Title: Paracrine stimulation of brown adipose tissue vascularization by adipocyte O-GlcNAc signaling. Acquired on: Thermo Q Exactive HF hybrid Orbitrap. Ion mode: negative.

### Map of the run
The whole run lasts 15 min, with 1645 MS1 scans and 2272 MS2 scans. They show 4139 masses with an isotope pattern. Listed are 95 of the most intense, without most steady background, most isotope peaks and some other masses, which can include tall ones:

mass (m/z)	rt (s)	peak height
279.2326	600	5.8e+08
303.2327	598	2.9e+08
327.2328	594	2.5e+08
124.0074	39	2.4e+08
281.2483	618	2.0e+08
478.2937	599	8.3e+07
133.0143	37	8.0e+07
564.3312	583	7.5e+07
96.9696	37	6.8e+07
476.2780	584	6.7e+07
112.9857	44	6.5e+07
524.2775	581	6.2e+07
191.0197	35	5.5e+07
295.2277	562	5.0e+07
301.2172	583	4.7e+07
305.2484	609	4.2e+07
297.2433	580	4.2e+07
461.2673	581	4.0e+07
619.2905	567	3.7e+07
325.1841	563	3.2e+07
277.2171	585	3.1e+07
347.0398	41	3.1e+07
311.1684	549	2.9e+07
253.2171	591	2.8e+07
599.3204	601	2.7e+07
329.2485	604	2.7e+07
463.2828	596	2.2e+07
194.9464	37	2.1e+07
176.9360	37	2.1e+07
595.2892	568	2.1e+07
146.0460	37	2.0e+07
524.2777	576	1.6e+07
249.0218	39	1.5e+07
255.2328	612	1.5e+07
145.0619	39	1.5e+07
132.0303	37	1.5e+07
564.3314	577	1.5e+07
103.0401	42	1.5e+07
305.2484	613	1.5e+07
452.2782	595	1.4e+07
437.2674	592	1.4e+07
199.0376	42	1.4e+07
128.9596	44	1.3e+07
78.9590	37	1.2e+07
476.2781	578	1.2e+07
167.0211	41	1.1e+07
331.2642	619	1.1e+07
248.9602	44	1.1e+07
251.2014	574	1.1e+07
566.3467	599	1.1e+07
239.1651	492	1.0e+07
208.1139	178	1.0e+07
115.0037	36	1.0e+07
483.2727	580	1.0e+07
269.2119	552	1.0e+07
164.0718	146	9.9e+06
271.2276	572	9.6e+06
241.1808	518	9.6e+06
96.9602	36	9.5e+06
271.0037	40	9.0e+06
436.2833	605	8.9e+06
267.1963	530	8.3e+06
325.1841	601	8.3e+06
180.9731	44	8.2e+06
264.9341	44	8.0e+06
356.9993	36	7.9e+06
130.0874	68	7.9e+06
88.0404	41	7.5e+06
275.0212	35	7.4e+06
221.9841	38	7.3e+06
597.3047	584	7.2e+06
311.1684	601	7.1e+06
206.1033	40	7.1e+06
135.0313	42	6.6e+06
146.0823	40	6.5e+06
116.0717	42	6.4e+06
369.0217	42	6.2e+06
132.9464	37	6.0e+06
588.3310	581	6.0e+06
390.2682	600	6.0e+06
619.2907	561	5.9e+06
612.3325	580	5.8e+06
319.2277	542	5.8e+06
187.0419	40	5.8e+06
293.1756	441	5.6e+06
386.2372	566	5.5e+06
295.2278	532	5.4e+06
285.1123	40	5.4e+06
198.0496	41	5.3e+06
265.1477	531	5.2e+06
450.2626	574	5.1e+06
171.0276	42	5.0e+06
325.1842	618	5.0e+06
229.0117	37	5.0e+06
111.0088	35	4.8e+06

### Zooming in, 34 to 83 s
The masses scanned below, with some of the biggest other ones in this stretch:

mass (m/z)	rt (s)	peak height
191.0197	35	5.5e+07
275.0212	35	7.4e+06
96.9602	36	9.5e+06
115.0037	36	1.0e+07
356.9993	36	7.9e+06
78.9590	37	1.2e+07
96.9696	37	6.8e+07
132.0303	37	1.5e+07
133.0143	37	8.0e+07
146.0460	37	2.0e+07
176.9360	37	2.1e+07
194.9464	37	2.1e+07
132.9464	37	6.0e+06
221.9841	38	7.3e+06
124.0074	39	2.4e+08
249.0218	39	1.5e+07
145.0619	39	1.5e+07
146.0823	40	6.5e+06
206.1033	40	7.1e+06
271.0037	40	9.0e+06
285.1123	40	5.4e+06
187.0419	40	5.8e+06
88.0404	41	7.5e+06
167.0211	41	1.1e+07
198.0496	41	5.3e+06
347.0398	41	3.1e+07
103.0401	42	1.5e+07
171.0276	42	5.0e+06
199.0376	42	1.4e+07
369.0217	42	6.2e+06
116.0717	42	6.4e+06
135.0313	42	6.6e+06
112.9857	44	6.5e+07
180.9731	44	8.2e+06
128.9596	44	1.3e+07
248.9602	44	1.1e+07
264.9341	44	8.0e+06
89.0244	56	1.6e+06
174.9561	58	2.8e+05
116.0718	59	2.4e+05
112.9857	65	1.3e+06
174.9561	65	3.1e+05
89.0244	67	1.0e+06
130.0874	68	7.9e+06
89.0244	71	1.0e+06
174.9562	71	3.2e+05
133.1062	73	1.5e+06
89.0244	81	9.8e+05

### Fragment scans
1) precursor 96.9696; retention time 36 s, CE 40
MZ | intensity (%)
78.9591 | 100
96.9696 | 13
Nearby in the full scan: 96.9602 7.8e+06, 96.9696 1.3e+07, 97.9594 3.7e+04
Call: Tentative composition H2O4P-. May be an in-source fragment.

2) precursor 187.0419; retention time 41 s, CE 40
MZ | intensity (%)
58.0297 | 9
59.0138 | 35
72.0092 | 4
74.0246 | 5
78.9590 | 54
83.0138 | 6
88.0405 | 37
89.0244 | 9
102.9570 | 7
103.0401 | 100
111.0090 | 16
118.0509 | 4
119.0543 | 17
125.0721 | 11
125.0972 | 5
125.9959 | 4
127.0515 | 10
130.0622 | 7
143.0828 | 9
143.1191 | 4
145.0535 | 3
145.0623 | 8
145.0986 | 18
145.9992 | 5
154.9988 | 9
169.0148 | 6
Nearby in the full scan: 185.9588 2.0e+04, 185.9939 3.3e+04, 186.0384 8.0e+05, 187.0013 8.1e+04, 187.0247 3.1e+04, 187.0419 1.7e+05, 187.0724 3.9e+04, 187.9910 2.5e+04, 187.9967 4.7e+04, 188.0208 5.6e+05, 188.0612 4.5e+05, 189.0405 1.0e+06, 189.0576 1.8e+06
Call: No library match. No confident formula. The spectrum may be mixed.

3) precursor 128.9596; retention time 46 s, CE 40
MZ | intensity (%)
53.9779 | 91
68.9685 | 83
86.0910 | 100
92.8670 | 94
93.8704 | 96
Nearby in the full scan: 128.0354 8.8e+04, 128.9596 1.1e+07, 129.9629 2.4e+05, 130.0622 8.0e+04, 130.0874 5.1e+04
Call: Reads as inorganic or metal-containing ion.

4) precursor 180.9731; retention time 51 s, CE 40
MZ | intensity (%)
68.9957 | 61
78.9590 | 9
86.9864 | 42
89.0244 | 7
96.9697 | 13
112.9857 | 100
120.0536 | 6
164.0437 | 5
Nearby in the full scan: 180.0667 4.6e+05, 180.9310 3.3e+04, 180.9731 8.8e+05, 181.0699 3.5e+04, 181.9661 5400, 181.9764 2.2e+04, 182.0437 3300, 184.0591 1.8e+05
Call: [M-H+HCOONa]- of C2HF3O2, probably Trifluoroacetic acid, O=C(O)C(F)(F)F. Class: Carboxylic acids and derivatives. Another ion of the same compound would help confirm this.

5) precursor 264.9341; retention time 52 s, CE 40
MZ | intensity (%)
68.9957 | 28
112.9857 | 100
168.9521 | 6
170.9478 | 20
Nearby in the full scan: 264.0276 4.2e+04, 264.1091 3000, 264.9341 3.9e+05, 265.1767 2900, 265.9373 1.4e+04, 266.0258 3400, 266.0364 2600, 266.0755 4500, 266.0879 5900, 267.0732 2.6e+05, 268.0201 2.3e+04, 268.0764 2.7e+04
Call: Reads as inorganic or metal-containing ion.

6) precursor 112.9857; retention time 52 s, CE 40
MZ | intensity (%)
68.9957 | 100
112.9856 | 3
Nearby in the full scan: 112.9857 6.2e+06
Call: Appears at about the same time as scan 4, and the two masses fit one molecule, C2HF3O2, as [M-H+HCOONa]- there and [M-H]- here. Tentatively Trifluoroacetic acid, O=C(O)C(F)(F)F or a related isomer (C2HF3O2, [M-H]-). Class: Carboxylic acids and derivatives.
Ranked candidates for C2HF3O2 [M-H]-:
- 48% Trifluoroacetic acid, O=C(O)C(F)(F)F
- 52% other

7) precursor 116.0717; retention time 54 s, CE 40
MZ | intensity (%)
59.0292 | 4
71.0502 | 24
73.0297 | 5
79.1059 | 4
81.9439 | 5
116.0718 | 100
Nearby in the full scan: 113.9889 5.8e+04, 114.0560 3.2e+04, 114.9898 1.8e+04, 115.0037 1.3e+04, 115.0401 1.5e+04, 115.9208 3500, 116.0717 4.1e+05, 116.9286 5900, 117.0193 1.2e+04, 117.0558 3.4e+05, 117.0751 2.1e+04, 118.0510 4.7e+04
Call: Ion C5H10NO2-, likely [M-H]- of C5H11NO2; structure open.
Ranked candidates for C5H11NO2 [M-H]-:
- 7% 2-hydroxy-3-methylbutanamide, CC(C)C(O)C(N)=O
- 4% 4-amino-4-hydroxy-3-methylbutan-2-one, CC(=O)C(C)C(N)O
- 4% 2-hydroxypentanamide, CCCC(O)C(N)=O
- 85% other

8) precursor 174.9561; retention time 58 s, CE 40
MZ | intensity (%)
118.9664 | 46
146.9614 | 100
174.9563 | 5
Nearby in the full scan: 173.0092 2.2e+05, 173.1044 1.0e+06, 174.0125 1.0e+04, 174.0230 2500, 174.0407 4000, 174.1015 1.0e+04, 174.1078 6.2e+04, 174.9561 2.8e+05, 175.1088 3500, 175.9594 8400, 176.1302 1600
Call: Reads as calcium adduct ion (CaC3H3O6-). A better scan would help confirm this.

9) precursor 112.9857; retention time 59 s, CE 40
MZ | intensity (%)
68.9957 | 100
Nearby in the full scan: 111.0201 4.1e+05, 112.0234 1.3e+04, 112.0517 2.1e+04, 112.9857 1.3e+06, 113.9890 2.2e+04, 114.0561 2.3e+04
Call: Tentatively Trifluoroacetic acid, O=C(O)C(F)(F)F (C2HF3O2, [M-H]-). A better scan would help confirm this.
Ranked candidates for C2HF3O2 [M-H]-:
- 54% Trifluoroacetic acid, O=C(O)C(F)(F)F
- 7% 2,2-difluoro-2-hydroxyacetyl fluoride, O=C(F)C(O)(F)F
- 3% 3,3,4-trifluorodioxetane, FC1OOC1(F)F
- 36% other

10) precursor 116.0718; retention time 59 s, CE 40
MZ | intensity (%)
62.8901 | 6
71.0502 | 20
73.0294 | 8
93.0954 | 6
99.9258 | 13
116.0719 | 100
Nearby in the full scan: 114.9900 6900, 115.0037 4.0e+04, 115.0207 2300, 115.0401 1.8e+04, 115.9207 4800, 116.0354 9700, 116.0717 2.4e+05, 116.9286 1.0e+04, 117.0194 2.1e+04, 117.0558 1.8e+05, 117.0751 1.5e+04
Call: Ion C5H10NO2-, likely [M-H]- of C5H11NO2; structure open.
Ranked candidates for C5H11NO2 [M-H]-:
- 7% 2-hydroxy-3-methylbutanamide, CC(C)C(O)C(N)=O
- 4% 4-amino-4-hydroxy-3-methylbutan-2-one, CC(=O)C(C)C(N)O
- 4% 2-hydroxypentanamide, CCCC(O)C(N)=O
- 85% other

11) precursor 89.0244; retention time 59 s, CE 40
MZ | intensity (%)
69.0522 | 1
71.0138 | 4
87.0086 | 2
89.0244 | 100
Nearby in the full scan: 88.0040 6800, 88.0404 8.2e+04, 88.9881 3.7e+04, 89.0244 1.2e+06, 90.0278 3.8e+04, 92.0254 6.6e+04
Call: Ion C3H5O3-, likely [M-H]- of C3H6O3; structure open.
Ranked candidates for C3H6O3 [M-H]-:
- 24% prop-2-ene-1,1,2-triol, C=C(O)C(O)O
- 11% 1,1-dihydroxypropan-2-one, CC(=O)C(O)O
- 9% Dihydroxyacetone, O=C(CO)CO
- 8% Lactic acid, CC(O)C(=O)O
- 5% Methoxyacetic acid, COCC(=O)O
- 43% other

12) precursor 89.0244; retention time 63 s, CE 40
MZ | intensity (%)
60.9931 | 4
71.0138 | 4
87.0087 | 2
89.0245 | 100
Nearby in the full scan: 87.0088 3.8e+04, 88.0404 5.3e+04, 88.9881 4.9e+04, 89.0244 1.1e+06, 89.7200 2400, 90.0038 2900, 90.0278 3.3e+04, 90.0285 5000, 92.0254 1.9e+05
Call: Tentatively Lactic acid, CC(O)C(=O)O (C3H6O3, [M-H]-).
Ranked candidates for C3H6O3 [M-H]-:
- 61% Lactic acid, CC(O)C(=O)O
- 6% Dihydroxyacetone, O=C(CO)CO
- 33% other

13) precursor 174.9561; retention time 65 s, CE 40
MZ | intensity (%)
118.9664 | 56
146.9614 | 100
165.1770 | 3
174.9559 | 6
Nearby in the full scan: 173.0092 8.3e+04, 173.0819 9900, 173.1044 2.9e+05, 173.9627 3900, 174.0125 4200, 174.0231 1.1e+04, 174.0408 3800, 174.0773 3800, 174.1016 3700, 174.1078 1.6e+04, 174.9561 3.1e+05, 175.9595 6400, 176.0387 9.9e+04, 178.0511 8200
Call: Reads as inorganic or metal-containing ion.

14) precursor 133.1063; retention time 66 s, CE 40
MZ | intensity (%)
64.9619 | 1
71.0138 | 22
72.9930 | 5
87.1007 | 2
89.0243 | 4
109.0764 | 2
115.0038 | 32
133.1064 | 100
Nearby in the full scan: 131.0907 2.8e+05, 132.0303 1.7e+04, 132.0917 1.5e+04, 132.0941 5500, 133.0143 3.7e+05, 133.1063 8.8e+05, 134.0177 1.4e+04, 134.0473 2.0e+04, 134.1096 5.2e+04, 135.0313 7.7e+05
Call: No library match. No confident formula.

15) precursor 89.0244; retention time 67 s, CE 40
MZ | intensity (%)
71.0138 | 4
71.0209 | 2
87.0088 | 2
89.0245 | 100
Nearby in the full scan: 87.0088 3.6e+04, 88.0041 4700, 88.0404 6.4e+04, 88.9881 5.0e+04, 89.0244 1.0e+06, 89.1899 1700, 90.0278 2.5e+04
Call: Ion C3H5O3-, likely [M-H]- of C3H6O3; structure open. A better scan would help confirm this.
Ranked candidates for C3H6O3 [M-H]-:
- 37% Dihydroxyacetone, O=C(CO)CO
- 20% Lactic acid, CC(O)C(=O)O
- 11% Glyceraldehyde, O=CC(O)CO
- 32% other

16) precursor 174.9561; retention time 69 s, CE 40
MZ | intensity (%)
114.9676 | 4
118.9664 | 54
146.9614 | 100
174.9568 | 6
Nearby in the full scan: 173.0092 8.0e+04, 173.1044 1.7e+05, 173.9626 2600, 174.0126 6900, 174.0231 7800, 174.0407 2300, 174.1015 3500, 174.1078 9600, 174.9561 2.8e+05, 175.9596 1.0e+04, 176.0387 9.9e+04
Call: Reads as inorganic or metal-containing ion.

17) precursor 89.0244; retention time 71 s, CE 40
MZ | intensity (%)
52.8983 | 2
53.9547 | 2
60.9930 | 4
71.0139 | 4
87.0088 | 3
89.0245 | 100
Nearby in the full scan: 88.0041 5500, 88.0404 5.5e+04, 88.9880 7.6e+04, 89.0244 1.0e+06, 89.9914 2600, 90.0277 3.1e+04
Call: Tentatively Dihydroxyacetone, O=C(CO)CO or a related isomer (C3H6O3, [M-H]-).
Ranked candidates for C3H6O3 [M-H]-:
- 41% Dihydroxyacetone, O=C(CO)CO
- 22% Lactic acid, CC(O)C(=O)O
- 12% Glyceraldehyde, O=CC(O)CO
- 25% other

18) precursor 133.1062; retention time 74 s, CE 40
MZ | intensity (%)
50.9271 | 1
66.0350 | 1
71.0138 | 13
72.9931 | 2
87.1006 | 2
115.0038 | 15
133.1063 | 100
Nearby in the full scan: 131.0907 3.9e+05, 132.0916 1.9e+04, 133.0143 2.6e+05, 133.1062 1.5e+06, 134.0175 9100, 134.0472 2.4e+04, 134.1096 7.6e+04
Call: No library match. No confident formula. Mass differences fit CH2O2 to 87.1006.

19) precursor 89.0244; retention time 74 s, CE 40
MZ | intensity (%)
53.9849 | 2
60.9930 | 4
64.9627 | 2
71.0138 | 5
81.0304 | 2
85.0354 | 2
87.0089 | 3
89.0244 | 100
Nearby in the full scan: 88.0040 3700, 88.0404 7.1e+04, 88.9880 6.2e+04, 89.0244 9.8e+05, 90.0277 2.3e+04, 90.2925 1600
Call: Tentatively Lactic acid, CC(O)C(=O)O (C3H6O3, [M-H]-).

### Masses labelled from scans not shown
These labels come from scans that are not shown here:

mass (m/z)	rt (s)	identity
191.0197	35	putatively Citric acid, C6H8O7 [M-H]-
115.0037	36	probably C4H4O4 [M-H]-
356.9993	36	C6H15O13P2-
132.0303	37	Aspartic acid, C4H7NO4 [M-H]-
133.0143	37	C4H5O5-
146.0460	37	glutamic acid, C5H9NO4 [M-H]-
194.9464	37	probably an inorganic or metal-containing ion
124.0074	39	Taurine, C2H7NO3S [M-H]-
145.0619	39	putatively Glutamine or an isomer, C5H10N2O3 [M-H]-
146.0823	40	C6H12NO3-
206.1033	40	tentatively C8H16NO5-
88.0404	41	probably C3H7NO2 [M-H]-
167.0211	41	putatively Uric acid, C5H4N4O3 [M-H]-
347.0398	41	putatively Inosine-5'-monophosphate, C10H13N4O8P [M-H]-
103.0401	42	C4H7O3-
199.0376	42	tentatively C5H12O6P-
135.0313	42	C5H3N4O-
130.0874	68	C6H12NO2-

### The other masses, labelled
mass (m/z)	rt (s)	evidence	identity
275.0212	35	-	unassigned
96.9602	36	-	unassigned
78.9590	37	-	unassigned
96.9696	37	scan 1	tentatively H2O4P-
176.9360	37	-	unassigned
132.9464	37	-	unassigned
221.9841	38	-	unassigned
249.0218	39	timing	probably [2M-H]- of the molecule that gives 124.0074 (Taurine)
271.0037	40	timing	probably [2M+Na-2H]- of the molecule that gives 124.0074 (Taurine)
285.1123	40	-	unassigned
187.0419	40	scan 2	unassigned
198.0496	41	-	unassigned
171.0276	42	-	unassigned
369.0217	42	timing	probably [M+Na-2H]- of the molecule that gives 347.0398 (putatively Inosine-5'-monophosphate)
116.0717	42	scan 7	probably C5H11NO2 [M-H]-
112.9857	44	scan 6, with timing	probably [M-H]- of the molecule that gives 180.9731 (likely Trifluoroacetic acid), usually a lab contaminant
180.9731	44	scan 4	likely Trifluoroacetic acid, C2HF3O2 [M-H+HCOONa]-, usually a lab contaminant
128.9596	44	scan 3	probably an inorganic or metal-containing ion
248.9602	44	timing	probably [2M+Na-2H]- of the molecule that gives 180.9731 (likely Trifluoroacetic acid), usually a lab contaminant
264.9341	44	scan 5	probably an inorganic or metal-containing ion
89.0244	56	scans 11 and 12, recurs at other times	tentatively Lactic acid, C3H6O3 [M-H]- (perhaps background, or a peak's tail)
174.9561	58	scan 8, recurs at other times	probably a calcium adduct ion (perhaps background, or a peak's tail)
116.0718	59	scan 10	probably C5H11NO2 [M-H]-
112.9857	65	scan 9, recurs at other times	tentatively Trifluoroacetic acid, C2HF3O2 [M-H]-, usually a lab contaminant (perhaps background, or a peak's tail)
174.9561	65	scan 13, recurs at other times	probably an inorganic or metal-containing ion (perhaps background, or a peak's tail)
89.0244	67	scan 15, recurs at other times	probably C3H6O3 [M-H]- (perhaps background, or a peak's tail)
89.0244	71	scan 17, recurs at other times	tentatively Dihydroxyacetone or an isomer, C3H6O3 [M-H]- (perhaps background, or a peak's tail)
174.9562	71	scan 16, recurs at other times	probably an inorganic or metal-containing ion (perhaps background, or a peak's tail)
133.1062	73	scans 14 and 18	unassigned
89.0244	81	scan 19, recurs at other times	tentatively Lactic acid, C3H6O3 [M-H]- (perhaps background, or a peak's tail)

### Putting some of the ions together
- At 39 s, 3 masses probably come from one molecule, Taurine (C2H7NO3S): 124.0074 [M-H]-, 249.0218 [2M-H]- and 271.0037 [2M+Na-2H]-.
- At 41 s, 2 masses probably come from one molecule, putatively Inosine-5'-monophosphate (C10H13N4O8P): 347.0398 [M-H]- and 369.0217 [M+Na-2H]-.
- At 44 s, 3 masses probably come from one molecule, likely Trifluoroacetic acid (C2HF3O2), usually a lab contaminant: 180.9731 [M-H+HCOONa]-, 112.9857 [M-H]- and 248.9602 [2M+Na-2H]-.